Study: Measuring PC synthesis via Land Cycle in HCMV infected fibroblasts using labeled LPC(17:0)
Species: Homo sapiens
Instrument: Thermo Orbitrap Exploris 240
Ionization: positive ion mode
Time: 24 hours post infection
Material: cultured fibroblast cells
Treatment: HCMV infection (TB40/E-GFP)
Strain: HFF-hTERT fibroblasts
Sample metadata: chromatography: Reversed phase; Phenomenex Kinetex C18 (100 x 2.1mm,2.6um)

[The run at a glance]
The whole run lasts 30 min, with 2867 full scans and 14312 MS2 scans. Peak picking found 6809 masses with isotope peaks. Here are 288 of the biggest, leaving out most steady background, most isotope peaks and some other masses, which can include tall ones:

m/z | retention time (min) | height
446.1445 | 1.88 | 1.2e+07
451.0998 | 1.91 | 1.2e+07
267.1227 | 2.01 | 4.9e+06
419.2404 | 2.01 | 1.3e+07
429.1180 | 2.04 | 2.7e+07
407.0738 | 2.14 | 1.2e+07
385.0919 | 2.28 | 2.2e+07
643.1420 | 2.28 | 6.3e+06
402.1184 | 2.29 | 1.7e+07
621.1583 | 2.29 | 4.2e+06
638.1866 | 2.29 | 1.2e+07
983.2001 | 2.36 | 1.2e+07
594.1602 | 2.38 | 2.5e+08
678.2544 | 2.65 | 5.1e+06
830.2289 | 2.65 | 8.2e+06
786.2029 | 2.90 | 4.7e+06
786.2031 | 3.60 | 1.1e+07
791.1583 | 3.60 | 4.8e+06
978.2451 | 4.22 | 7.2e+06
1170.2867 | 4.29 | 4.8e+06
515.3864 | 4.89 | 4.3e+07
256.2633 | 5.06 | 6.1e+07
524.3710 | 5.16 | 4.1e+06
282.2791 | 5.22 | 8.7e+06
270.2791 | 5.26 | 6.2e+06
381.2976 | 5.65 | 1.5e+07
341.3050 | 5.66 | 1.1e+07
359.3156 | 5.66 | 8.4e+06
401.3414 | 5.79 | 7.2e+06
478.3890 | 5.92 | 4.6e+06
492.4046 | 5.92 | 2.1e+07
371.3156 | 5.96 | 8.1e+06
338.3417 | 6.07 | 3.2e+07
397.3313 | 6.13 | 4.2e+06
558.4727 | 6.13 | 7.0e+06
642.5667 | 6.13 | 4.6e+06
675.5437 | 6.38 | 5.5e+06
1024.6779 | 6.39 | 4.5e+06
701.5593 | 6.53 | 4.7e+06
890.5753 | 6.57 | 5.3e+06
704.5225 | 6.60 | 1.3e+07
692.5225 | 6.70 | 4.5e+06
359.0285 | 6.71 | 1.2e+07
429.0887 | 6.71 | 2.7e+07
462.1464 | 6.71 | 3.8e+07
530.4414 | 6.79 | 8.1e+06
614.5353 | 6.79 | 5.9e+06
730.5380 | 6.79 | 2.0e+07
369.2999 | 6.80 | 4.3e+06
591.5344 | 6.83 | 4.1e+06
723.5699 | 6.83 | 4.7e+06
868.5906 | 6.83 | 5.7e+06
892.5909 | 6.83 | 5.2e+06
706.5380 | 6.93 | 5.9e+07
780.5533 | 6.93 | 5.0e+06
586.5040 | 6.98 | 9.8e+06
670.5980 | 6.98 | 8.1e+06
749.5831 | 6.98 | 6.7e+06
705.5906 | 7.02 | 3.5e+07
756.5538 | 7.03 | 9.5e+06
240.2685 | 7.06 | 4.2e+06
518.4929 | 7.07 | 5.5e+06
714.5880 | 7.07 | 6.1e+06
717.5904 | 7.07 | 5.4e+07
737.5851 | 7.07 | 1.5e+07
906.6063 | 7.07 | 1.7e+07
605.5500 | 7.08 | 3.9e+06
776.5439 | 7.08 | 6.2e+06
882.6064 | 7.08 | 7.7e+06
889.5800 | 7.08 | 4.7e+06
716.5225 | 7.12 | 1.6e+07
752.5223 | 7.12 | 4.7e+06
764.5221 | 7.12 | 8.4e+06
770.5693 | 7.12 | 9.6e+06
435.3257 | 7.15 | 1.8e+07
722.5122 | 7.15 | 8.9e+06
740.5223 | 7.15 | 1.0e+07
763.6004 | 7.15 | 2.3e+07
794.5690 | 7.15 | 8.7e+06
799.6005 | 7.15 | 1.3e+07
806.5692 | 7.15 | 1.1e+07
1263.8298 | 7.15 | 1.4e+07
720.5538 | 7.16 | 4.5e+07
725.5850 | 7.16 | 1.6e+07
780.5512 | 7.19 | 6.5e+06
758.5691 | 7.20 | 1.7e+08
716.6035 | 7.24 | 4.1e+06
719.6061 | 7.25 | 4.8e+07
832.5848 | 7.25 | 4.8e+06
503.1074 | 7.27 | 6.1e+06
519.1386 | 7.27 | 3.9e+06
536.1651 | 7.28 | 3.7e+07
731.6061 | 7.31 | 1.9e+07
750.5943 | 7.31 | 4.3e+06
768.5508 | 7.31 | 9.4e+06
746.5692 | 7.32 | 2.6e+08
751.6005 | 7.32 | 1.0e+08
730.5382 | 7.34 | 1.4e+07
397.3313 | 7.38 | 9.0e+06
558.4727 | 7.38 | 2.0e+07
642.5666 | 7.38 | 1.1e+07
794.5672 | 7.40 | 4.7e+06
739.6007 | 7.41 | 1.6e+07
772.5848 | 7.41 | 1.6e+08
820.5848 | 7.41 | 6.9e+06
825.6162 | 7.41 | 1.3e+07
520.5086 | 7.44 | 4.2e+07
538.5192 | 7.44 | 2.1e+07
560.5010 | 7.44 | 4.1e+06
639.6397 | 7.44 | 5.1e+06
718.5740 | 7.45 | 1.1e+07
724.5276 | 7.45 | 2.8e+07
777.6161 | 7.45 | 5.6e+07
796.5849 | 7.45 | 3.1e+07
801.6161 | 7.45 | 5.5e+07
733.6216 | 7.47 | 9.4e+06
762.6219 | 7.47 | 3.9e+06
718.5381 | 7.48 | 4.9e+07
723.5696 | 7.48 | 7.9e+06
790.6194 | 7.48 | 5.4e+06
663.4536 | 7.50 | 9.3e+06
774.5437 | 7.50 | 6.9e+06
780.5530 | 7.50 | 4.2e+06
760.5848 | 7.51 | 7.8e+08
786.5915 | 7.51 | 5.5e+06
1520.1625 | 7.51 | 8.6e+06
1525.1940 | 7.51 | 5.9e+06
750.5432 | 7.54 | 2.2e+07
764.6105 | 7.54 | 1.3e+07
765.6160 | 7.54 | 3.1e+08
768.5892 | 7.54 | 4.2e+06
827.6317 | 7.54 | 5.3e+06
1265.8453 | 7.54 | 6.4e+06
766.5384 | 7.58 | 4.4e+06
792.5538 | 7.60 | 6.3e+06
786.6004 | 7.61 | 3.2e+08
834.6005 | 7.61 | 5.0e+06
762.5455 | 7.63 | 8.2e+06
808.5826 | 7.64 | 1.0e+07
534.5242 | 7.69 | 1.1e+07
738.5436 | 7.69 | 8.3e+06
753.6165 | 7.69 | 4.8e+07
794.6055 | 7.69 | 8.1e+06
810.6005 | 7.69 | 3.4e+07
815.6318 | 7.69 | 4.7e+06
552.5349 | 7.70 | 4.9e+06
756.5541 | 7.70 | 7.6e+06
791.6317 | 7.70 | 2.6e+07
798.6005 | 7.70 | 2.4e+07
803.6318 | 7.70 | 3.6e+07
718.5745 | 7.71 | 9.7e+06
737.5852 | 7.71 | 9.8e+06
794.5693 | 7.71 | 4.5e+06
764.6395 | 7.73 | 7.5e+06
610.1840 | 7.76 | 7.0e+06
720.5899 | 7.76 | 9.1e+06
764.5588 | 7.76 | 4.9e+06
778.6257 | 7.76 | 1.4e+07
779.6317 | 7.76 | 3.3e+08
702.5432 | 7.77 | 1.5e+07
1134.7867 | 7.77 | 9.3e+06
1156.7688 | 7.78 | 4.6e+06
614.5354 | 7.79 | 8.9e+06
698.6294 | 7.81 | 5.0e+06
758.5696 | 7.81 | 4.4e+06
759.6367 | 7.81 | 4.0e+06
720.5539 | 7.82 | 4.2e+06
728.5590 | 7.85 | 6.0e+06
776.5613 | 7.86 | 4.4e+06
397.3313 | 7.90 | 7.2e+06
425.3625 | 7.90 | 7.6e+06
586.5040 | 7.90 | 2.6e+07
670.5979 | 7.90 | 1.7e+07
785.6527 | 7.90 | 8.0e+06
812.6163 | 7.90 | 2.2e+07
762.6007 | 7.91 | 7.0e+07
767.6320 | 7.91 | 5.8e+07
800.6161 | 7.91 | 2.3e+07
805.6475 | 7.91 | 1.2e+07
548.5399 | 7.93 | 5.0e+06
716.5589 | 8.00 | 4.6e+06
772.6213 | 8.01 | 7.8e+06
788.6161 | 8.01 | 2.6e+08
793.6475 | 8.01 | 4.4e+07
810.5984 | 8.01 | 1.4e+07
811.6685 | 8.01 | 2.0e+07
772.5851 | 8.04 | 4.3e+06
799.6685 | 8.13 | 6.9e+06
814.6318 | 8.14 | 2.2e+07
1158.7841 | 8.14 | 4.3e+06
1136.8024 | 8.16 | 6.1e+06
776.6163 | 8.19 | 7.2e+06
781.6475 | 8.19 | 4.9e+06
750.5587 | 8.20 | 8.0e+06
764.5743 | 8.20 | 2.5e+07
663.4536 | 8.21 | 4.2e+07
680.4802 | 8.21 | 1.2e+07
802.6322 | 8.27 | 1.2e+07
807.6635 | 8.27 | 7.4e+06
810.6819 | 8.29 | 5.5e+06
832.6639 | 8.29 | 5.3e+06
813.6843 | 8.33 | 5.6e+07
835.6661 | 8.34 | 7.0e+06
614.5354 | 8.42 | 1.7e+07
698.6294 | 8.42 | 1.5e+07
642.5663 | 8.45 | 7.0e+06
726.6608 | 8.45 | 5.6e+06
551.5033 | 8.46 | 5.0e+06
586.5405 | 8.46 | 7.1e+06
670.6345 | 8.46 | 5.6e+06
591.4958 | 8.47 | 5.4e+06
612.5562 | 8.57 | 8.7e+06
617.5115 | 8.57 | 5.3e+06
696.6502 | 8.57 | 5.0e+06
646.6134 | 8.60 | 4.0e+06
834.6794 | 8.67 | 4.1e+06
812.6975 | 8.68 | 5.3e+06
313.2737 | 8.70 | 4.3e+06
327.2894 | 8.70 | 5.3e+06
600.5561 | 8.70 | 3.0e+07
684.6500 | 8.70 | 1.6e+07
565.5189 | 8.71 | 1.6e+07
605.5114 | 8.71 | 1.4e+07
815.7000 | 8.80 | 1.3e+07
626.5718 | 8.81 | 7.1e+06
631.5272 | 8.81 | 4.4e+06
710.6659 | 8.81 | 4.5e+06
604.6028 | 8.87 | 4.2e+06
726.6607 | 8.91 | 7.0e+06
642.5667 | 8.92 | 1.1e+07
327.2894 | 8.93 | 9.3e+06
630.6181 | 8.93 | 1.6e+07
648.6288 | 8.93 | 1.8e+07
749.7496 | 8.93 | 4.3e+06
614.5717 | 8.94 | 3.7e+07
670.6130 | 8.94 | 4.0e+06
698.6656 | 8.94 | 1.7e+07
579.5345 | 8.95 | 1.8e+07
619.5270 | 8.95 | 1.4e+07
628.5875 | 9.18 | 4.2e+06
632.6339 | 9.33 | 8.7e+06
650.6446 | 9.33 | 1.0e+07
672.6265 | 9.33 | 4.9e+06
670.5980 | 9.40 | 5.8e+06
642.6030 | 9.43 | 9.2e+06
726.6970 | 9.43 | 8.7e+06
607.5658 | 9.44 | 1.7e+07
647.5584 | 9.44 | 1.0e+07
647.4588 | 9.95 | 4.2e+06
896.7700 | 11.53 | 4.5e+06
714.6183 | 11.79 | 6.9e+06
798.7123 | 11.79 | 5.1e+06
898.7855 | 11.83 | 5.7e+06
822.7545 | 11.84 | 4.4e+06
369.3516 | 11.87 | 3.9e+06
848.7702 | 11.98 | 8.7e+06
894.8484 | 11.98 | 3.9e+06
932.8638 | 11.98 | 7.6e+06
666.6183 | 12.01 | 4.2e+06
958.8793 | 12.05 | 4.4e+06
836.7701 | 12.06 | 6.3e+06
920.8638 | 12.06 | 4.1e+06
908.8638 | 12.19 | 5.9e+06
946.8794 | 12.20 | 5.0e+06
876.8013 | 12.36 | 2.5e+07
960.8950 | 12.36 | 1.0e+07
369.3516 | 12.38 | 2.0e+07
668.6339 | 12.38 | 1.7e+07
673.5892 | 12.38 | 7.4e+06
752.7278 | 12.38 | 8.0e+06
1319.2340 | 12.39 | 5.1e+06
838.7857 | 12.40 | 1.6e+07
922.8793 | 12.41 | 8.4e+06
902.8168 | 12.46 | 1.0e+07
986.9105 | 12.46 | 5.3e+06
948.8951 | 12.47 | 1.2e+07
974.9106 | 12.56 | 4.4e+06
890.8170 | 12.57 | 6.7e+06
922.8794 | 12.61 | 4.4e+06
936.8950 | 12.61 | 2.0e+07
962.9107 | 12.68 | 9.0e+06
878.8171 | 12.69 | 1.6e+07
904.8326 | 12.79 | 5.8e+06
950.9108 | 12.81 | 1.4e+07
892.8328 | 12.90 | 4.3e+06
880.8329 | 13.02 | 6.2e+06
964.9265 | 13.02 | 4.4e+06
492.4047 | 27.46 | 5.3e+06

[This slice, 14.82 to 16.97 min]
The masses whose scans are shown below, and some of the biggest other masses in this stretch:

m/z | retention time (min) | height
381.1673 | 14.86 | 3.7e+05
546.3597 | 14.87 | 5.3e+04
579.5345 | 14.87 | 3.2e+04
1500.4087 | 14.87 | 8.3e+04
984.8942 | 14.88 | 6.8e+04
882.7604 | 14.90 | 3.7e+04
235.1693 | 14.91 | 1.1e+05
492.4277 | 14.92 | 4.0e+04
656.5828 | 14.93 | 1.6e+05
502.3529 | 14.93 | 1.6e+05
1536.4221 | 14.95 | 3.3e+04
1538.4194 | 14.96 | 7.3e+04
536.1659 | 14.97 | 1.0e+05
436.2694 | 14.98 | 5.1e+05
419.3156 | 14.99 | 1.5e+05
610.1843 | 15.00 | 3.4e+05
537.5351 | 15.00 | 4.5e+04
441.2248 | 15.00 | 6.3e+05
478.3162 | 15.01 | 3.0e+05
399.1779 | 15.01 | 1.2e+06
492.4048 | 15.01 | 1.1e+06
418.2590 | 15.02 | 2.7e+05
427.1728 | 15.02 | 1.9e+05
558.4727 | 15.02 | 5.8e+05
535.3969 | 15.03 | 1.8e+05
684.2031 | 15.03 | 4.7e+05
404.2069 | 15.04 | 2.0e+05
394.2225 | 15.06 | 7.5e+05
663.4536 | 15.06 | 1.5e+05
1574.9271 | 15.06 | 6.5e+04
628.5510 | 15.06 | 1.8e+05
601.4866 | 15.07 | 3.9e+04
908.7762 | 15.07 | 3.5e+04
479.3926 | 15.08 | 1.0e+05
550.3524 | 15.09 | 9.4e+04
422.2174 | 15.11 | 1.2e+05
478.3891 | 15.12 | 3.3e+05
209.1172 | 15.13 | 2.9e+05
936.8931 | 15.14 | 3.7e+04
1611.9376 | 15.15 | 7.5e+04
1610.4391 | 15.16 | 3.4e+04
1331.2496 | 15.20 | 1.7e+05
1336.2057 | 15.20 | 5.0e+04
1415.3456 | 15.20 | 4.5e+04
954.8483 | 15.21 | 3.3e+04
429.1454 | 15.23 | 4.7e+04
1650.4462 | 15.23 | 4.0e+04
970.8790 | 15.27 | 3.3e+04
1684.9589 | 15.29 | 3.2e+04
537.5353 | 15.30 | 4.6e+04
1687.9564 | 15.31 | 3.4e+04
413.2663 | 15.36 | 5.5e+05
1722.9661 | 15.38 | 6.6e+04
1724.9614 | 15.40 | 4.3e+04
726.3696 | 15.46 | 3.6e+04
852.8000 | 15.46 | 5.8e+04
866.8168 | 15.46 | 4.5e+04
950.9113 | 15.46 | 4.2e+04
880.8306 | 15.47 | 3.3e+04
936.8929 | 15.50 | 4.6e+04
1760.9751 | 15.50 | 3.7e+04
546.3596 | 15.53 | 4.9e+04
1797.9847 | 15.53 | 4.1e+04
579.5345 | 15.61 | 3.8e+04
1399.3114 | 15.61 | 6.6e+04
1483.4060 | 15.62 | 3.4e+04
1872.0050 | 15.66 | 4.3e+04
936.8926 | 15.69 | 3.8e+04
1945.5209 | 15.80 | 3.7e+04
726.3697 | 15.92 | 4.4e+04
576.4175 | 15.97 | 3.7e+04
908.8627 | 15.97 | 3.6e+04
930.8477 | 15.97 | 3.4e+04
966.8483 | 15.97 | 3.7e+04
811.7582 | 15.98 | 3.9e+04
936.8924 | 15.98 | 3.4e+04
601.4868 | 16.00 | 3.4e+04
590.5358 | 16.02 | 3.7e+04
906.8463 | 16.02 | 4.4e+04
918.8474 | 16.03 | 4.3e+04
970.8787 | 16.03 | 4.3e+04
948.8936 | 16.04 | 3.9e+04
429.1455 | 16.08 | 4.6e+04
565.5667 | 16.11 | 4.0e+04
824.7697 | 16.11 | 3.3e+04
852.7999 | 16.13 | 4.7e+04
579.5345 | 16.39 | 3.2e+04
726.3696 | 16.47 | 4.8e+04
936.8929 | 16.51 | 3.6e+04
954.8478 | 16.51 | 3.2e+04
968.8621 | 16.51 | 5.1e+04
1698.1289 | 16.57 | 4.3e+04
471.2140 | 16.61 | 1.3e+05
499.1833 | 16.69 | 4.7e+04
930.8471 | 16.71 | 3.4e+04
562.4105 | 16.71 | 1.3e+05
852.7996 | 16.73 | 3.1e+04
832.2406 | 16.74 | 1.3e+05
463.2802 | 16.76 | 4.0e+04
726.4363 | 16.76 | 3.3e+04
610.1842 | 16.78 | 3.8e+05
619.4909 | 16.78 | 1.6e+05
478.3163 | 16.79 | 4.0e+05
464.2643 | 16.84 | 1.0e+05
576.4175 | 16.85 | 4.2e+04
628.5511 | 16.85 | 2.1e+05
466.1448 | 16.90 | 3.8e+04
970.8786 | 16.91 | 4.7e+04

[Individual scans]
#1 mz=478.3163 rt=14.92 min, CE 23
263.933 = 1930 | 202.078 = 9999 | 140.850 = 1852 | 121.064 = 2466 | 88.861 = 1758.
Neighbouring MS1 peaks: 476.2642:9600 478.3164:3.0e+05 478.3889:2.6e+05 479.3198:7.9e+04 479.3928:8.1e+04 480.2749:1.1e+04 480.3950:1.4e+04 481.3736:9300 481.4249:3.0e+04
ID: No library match. Candidate ion formulas, none certain: C27H44NO6+ 0.41.

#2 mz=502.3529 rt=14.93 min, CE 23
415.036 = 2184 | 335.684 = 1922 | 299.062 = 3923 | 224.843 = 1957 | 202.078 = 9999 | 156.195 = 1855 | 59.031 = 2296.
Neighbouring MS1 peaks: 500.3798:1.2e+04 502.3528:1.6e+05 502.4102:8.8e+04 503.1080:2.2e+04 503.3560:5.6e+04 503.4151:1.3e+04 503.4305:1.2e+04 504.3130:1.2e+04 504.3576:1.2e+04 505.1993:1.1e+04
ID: Reads as siloxane background ion. (p = 0.95)

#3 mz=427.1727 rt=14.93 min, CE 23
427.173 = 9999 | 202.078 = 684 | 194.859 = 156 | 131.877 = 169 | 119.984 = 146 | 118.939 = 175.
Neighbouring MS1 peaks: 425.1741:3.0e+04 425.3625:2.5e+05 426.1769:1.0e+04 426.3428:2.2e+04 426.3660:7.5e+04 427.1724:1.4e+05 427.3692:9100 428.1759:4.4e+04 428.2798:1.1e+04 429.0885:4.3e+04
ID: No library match. Candidate ion formulas, none certain: C17H32O10P+ 0.24.

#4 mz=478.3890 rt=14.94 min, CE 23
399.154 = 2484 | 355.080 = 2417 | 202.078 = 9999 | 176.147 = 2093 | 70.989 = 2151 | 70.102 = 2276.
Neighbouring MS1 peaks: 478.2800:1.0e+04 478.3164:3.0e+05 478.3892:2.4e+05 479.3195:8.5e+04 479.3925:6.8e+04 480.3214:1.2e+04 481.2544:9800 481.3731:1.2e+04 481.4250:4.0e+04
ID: Best ion formula, uncertain: C29H52NO4+. Some main peaks are unassigned, so the spectrum may be mixed. The spectrum may be mixed.

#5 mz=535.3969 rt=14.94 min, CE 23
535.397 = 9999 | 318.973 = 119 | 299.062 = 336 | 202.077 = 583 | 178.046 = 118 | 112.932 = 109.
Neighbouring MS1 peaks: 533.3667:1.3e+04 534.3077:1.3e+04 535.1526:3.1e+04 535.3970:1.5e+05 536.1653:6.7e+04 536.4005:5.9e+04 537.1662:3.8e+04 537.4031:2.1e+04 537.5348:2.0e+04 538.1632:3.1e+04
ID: Best ion formula, uncertain: C30H56NaO6+. This ion alone may not settle the call.

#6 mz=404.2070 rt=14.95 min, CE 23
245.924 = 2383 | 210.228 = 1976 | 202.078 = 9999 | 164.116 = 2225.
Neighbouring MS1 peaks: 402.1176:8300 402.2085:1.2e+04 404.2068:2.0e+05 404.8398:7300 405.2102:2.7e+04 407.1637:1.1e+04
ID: Best ion formula, uncertain: C22H30NO6+. This scan alone may not settle the call. (p = 0.72)

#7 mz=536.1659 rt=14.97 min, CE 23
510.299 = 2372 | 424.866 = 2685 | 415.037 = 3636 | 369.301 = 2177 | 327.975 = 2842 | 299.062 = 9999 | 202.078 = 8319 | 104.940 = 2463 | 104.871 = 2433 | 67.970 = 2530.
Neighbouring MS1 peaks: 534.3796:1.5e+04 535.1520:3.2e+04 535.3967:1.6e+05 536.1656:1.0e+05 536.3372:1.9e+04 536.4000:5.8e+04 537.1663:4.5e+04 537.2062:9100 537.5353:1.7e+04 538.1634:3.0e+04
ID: Reads as siloxane background ion. This scan alone may not settle the call. (p = 0.93)

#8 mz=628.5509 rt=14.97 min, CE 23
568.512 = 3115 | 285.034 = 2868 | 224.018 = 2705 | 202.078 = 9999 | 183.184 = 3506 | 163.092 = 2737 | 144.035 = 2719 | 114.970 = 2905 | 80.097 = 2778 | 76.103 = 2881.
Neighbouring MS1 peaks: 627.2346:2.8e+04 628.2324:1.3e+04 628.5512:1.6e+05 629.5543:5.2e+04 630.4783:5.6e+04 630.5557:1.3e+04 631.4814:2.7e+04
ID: Best ion formula, uncertain: C37H74NO6+. This scan alone may not settle the call. Some main peaks are unassigned, so the spectrum may be mixed.

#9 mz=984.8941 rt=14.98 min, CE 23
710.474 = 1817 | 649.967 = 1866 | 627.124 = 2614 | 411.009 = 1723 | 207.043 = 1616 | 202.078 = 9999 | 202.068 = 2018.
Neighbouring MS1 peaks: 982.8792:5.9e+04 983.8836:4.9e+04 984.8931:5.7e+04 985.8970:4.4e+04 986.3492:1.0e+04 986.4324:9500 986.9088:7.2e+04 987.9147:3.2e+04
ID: Best ion formula, uncertain: C63H118NO6+.

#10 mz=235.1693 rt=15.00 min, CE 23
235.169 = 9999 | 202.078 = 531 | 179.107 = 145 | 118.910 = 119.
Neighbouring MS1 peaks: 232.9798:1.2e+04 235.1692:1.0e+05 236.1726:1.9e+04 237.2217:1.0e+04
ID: Best ion formula, uncertain: C15H23O2+.

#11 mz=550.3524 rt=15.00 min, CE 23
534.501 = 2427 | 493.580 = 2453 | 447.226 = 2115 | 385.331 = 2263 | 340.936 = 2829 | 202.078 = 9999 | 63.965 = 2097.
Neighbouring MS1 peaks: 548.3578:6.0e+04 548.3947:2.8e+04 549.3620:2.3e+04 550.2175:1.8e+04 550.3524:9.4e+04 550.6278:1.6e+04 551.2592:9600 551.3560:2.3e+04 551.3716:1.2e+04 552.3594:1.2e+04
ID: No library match. Candidate ion formulas, none certain: C34H48NO5+ 0.13.

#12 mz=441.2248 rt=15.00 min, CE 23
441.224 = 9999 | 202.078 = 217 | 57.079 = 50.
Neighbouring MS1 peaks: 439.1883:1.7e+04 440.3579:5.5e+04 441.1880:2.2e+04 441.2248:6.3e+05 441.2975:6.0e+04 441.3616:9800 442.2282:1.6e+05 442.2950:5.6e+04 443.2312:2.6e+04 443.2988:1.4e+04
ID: Best ion formula, uncertain: C24H34NaO6+. This ion alone may not settle the call. (p = 0.83)

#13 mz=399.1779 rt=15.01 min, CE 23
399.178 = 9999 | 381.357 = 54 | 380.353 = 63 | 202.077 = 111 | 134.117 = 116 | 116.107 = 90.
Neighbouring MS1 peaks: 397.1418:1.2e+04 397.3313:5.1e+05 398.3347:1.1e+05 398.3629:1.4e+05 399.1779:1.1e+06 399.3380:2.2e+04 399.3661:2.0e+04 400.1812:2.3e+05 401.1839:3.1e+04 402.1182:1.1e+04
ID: Best ion formula, uncertain: C21H28NaO6+. This ion alone may not settle the call.

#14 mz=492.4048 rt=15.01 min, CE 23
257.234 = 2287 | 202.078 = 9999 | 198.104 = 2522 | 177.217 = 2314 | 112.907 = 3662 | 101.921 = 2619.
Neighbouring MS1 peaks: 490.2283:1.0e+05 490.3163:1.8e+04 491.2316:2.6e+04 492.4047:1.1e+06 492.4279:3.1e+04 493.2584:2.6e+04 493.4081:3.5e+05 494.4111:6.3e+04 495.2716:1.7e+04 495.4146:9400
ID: Best ion formula, uncertain: C30H54NO4+. This scan alone may not settle the call.

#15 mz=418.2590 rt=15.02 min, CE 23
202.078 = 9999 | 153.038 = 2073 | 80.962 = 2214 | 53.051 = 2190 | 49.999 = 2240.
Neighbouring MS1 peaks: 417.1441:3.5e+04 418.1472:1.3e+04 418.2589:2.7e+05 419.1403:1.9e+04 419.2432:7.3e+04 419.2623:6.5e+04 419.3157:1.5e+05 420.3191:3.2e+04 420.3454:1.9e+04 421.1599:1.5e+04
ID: Best ion formula, uncertain: C24H36NO5+. (p = 0.60)

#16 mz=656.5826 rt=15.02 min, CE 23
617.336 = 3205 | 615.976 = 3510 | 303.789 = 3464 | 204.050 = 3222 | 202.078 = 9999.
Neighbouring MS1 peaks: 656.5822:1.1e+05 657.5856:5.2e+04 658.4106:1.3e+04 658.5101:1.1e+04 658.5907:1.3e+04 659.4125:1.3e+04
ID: Best ion formula, uncertain: C39H78NO6+.

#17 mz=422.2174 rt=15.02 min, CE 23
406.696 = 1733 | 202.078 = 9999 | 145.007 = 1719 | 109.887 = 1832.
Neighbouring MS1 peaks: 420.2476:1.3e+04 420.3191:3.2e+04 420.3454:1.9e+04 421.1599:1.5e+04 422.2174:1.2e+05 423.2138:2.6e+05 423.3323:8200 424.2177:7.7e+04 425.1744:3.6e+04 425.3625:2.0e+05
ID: Best ion formula, uncertain: C22H32NO7+. (p = 0.51)

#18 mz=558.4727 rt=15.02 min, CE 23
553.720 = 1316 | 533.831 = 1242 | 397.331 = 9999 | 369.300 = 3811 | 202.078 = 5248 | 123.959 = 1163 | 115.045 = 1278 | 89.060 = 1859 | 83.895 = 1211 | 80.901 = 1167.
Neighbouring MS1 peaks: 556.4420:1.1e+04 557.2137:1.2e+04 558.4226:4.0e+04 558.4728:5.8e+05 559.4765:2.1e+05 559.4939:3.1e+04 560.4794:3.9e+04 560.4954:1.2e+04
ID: C32H64NO6+; most likely C32H60O6 as [M+NH4]+. No structure assigned. (p = 0.96).
Candidates for C32H60O6 [M+NH4]+, with the chance of each: 2,2-bis(octanoyloxymethyl)butyl decanoate, CCCCCCCCCC(=O)OCC(CC)(COC(=O)CCCCCCC)COC(=O)CCCCCCC: 0.08; something else: 0.92
Annotated peaks: 369.300 = C22H41O4+; 397.331 = C24H45O4+

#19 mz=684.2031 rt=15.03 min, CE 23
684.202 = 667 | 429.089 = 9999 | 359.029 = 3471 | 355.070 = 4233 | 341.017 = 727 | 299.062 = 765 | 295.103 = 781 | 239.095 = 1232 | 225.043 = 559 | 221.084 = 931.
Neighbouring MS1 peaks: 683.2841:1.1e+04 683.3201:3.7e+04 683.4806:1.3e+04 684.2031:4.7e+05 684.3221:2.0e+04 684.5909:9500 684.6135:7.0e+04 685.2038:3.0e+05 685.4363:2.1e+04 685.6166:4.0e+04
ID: Reads as siloxane background ion. (p = 0.95)

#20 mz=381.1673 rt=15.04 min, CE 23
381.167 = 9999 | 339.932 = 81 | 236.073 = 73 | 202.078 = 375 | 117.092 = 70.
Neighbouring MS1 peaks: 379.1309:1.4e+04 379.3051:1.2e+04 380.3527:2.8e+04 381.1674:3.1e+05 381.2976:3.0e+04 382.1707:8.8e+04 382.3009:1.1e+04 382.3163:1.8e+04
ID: Best ion formula, uncertain: C21H26NaO5+. This ion alone may not settle the call. (p = 0.77).
Annotated peaks: 117.092 = C6H13O2+; 381.167 = C21H26NaO5+ precursor

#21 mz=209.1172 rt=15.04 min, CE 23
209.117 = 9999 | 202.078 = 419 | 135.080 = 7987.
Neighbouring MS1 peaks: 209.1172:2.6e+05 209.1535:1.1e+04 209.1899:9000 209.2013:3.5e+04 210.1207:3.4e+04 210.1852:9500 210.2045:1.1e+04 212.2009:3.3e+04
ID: C12H17O3+; most likely C12H16O3 as [M+H]+. No structure assigned. (p = 0.80).
Annotated peaks: 135.080 = C9H11O+ (C3H6O2 lost); 209.117 = C12H17O3+ precursor

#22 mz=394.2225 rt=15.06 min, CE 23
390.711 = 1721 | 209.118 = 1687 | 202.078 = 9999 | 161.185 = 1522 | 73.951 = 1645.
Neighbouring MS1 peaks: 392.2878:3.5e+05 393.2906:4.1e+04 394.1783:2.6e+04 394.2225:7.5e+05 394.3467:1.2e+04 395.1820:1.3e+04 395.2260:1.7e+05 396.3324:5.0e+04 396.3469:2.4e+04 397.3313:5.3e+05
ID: Best ion formula, uncertain: C21H32NO6+. (p = 0.51).
Annotated peaks: 209.118 = C12H17O3+

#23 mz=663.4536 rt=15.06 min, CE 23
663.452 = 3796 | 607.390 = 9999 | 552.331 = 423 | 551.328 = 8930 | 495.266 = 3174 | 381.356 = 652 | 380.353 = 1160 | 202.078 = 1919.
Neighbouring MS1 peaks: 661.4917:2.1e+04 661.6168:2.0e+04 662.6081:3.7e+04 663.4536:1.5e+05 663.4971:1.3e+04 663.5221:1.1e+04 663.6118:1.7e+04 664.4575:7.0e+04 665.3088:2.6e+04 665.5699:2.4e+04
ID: Likely Tris(2,4-di-tert-butylphenyl)phosphate, CC(C)(C)c1ccc(OP(=O)(Oc2ccc(C(C)(C)C)cc2C(C)(C)C)Oc2ccc(C(C)(C)C)cc2C(C)(C)C)c(C(C)(C)C)c1 (C42H63O4P, [M+H]+). (p = 0.77).
Candidates for C42H63O4P [M+H]+, with the chance of each: Tris(2,4-di-tert-butylphenyl)phosphate, CC(C)(C)c1ccc(OP(=O)(Oc2ccc(C(C)(C)C)cc2C(C)(C)C)Oc2ccc(C(C)(C)C)cc2C(C)(C)C)c(C(C)(C)C)c1: 0.77; something else: 0.23
Annotated peaks: 495.266 = C30H40O4P+; 551.328 = C34H48O4P+; 607.390 = C38H56O4P+ (C4H8 lost); 663.452 = C42H64O4P+ precursor

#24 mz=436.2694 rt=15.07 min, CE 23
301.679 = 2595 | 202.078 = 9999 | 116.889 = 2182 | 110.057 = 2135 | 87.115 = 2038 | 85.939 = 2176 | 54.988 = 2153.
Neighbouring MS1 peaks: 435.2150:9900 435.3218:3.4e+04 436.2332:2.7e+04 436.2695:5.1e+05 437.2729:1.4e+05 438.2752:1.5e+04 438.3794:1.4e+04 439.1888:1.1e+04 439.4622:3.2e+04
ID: Best ion formula, uncertain: C24H38NO6+. This scan alone may not settle the call.

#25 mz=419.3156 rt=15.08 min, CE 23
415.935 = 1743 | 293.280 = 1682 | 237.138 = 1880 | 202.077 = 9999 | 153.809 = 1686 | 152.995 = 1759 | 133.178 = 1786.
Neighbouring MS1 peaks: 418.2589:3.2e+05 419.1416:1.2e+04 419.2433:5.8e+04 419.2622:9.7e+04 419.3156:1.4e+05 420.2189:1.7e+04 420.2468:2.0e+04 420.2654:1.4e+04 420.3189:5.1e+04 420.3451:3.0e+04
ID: Best ion formula, uncertain: C26H43O4+. This scan alone may not settle the call. The spectrum may be mixed.

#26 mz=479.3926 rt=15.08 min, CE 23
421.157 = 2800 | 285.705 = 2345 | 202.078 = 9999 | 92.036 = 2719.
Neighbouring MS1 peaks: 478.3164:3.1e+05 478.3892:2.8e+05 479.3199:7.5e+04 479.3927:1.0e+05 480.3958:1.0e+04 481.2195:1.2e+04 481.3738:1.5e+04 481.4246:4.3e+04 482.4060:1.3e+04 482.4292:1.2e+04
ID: Best ion formula, uncertain: C29H52NO4+. What was isolated is the M+1 isotope of that ion.

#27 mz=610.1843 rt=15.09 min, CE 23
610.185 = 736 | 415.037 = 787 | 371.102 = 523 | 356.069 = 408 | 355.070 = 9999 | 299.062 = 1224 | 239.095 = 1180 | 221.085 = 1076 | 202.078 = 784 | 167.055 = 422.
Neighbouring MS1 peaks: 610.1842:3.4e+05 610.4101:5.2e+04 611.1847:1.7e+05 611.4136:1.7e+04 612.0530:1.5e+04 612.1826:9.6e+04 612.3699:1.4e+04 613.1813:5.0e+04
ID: Reads as siloxane background ion. (p = 0.95)

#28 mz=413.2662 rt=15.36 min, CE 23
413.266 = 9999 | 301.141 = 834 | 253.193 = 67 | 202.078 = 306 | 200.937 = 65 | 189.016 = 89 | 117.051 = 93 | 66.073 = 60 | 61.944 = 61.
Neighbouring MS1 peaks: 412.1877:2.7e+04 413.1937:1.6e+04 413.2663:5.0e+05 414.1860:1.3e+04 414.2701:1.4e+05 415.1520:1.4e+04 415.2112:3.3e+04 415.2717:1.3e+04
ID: [M+Na]+ of C24H38O4; a weak lead is Dioctyl Phthalate, CCCCCCCCOC(=O)c1ccccc1C(=O)OCCCCCCCC or something close to it. (p = 0.53). Likely class: Benzene and substituted derivatives.
Annotated peaks: 189.016 = C8H6NaO4+; 301.141 = C16H22NaO4+; 413.266 = C24H38NaO4+ precursor

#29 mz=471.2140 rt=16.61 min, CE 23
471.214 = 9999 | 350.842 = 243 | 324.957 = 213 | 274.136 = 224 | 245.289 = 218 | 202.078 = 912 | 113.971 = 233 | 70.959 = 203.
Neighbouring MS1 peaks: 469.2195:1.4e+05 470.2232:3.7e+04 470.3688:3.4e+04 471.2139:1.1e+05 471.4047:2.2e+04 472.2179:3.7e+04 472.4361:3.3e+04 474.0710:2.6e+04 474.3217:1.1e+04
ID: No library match. Candidate ion formulas, none certain: C23H36O8P+ 0.10.

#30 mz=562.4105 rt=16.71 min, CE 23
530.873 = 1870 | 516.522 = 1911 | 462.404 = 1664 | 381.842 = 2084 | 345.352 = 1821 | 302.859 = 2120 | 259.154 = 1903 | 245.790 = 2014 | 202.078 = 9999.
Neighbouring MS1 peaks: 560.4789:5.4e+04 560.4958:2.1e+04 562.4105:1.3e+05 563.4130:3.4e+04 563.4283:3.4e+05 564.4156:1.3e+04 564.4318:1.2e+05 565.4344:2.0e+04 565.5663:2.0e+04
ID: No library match. Candidate ion formulas, none certain: C33H56NO6+ 0.38.

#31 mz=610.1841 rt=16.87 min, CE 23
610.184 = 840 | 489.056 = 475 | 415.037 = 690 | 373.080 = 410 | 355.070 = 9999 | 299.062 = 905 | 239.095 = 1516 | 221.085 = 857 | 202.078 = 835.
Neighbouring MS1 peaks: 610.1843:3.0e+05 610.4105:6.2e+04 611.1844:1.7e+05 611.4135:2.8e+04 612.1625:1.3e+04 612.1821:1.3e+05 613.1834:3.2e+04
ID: Reads as siloxane background ion. (p = 0.95)

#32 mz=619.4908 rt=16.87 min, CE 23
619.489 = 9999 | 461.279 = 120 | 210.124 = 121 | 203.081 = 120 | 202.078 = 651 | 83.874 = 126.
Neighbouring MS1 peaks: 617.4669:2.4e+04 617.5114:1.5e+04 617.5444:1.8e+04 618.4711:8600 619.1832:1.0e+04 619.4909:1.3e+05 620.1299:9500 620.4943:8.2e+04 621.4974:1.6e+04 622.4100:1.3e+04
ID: Composition C36H68NaO6+; not identified further. This ion alone may not settle the call.

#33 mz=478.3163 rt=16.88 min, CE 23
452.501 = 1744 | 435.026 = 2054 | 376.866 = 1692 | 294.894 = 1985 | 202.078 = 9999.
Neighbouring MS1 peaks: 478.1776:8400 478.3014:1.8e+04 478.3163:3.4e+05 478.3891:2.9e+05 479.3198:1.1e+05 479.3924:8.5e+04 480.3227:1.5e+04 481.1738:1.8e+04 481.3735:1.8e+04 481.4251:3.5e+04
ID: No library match. Candidate ion formulas, none certain: C27H44NO6+ 0.13.

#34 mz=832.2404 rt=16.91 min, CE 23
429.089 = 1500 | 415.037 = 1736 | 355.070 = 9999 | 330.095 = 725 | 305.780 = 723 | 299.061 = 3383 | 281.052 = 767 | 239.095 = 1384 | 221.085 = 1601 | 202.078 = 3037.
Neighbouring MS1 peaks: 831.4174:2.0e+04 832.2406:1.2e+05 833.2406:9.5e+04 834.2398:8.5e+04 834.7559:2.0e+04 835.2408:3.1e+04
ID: Reads as siloxane background ion. (p = 0.95)

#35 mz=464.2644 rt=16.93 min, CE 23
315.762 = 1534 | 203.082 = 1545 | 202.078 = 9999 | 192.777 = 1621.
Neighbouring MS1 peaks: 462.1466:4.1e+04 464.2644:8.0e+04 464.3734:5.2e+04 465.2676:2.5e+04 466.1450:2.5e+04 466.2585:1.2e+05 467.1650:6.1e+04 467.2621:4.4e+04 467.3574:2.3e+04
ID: Best ion formula, uncertain: C25H38NO7+. This ion alone may not settle the call. (p = 0.61)

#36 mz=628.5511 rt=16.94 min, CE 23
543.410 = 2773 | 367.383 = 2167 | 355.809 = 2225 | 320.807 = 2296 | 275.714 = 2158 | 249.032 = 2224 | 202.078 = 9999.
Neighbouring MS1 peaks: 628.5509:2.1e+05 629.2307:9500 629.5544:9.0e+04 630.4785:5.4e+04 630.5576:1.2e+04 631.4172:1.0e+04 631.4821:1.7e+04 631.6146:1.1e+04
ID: Best ion formula, uncertain: C37H74NO6+. This scan alone may not settle the call.

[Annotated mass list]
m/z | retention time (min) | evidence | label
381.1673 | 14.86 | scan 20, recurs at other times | tentatively C21H26NaO5+ (perhaps background, or a peak's tail)
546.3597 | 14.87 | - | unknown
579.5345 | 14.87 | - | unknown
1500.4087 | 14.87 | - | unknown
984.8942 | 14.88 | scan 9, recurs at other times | tentatively C63H118NO6+ (perhaps background, or a peak's tail)
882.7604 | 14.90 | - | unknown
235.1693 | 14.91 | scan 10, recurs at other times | tentatively C15H23O2+ (perhaps background, or a peak's tail)
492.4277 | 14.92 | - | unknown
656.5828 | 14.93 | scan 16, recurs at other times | tentatively C39H78NO6+ (perhaps background, or a peak's tail)
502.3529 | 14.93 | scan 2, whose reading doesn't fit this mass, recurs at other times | unknown (perhaps background, or a peak's tail)
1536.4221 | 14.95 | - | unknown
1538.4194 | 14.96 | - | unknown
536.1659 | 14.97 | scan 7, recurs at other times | probably a siloxane background ion (perhaps background, or a peak's tail)
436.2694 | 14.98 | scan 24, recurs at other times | tentatively C24H38NO6+ (perhaps background, or a peak's tail)
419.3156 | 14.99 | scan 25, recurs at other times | tentatively C26H43O4+ (the spectrum may be mixed) (perhaps background, or a peak's tail)
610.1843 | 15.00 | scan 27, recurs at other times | probably a siloxane background ion (perhaps background, or a peak's tail)
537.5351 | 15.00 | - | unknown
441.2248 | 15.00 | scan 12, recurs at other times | tentatively C24H34NaO6+ (perhaps background, or a peak's tail)
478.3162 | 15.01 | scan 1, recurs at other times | unknown (perhaps background, or a peak's tail)
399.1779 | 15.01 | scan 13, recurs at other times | tentatively C21H28NaO6+ (perhaps background, or a peak's tail)
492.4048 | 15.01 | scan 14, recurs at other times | tentatively C30H54NO4+ (perhaps background, or a peak's tail)
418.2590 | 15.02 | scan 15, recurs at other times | tentatively C24H36NO5+ (perhaps background, or a peak's tail)
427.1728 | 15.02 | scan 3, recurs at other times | unknown (perhaps background, or a peak's tail)
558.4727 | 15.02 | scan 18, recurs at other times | probably C32H60O6 [M+NH4]+ (perhaps background, or a peak's tail)
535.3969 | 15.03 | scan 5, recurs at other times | tentatively C30H56NaO6+ (perhaps background, or a peak's tail)
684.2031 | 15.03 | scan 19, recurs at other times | probably a siloxane background ion (perhaps background, or a peak's tail)
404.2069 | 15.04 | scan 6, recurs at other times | tentatively C22H30NO6+ (perhaps background, or a peak's tail)
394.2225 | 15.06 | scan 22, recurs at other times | tentatively C21H32NO6+ (perhaps background, or a peak's tail)
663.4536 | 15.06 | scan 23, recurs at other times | likely Tris(2,4-di-tert-butylphenyl)phosphate, C42H63O4P [M+H]+, usually a lab contaminant (perhaps background, or a peak's tail)
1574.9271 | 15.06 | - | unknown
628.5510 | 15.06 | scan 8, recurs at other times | tentatively C37H74NO6+ (the spectrum may be mixed) (perhaps background, or a peak's tail)
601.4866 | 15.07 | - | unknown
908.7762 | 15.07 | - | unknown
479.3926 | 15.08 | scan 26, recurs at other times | perhaps an isotope peak of C29H52NO4+ (perhaps background, or a peak's tail)
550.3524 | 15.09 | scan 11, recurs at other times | unknown (perhaps background, or a peak's tail)
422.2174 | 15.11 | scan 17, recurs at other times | tentatively C22H32NO7+ (perhaps background, or a peak's tail)
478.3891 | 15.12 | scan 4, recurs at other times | tentatively C29H52NO4+ (the spectrum may be mixed) (perhaps background, or a peak's tail)
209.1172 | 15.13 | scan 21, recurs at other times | probably C12H16O3 [M+H]+ (perhaps background, or a peak's tail)
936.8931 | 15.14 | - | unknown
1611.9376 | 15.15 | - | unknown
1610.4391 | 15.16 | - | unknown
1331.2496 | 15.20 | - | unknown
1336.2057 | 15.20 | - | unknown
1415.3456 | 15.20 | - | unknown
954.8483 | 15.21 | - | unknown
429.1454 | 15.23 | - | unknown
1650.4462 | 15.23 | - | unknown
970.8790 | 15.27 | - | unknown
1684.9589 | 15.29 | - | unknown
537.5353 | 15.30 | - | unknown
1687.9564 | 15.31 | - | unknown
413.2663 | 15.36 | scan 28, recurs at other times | tentatively Dioctyl Phthalate or an isomer, C24H38O4 [M+Na]+, usually a lab contaminant (perhaps background, or a peak's tail)
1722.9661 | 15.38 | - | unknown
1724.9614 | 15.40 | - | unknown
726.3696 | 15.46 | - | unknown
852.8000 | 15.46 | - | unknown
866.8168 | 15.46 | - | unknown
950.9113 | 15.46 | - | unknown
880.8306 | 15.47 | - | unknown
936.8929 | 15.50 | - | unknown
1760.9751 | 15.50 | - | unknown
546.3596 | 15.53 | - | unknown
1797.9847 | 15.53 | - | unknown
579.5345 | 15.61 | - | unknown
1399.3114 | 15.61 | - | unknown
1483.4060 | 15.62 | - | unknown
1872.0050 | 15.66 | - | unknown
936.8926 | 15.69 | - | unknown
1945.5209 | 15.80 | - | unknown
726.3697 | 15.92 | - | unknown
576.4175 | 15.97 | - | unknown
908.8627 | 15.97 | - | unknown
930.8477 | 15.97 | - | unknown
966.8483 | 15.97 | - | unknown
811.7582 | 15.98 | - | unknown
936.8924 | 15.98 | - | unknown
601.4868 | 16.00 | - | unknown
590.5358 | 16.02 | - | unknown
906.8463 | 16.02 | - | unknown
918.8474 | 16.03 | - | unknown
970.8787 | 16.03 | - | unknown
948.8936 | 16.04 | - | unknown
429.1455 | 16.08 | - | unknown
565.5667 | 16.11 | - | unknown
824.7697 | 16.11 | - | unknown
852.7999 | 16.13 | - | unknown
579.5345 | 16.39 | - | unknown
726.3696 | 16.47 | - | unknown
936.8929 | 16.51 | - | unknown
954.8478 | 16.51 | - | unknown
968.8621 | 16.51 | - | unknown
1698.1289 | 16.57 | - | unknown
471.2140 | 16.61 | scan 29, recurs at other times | unknown (perhaps background, or a peak's tail)
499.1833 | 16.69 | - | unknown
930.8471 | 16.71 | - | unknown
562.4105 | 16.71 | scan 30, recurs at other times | unknown (perhaps background, or a peak's tail)
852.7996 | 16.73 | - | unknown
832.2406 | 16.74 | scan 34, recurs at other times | probably a siloxane background ion (perhaps background, or a peak's tail)
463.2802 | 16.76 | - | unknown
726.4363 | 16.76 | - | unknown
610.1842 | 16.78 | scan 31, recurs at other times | probably a siloxane background ion (perhaps background, or a peak's tail)
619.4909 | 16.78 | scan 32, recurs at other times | probably C36H68NaO6+ (perhaps background, or a peak's tail)
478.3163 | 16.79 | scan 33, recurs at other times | unknown (perhaps background, or a peak's tail)
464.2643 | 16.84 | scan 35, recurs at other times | tentatively C25H38NO7+ (perhaps background, or a peak's tail)
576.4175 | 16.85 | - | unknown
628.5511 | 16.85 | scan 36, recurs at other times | tentatively C37H74NO6+ (perhaps background, or a peak's tail)
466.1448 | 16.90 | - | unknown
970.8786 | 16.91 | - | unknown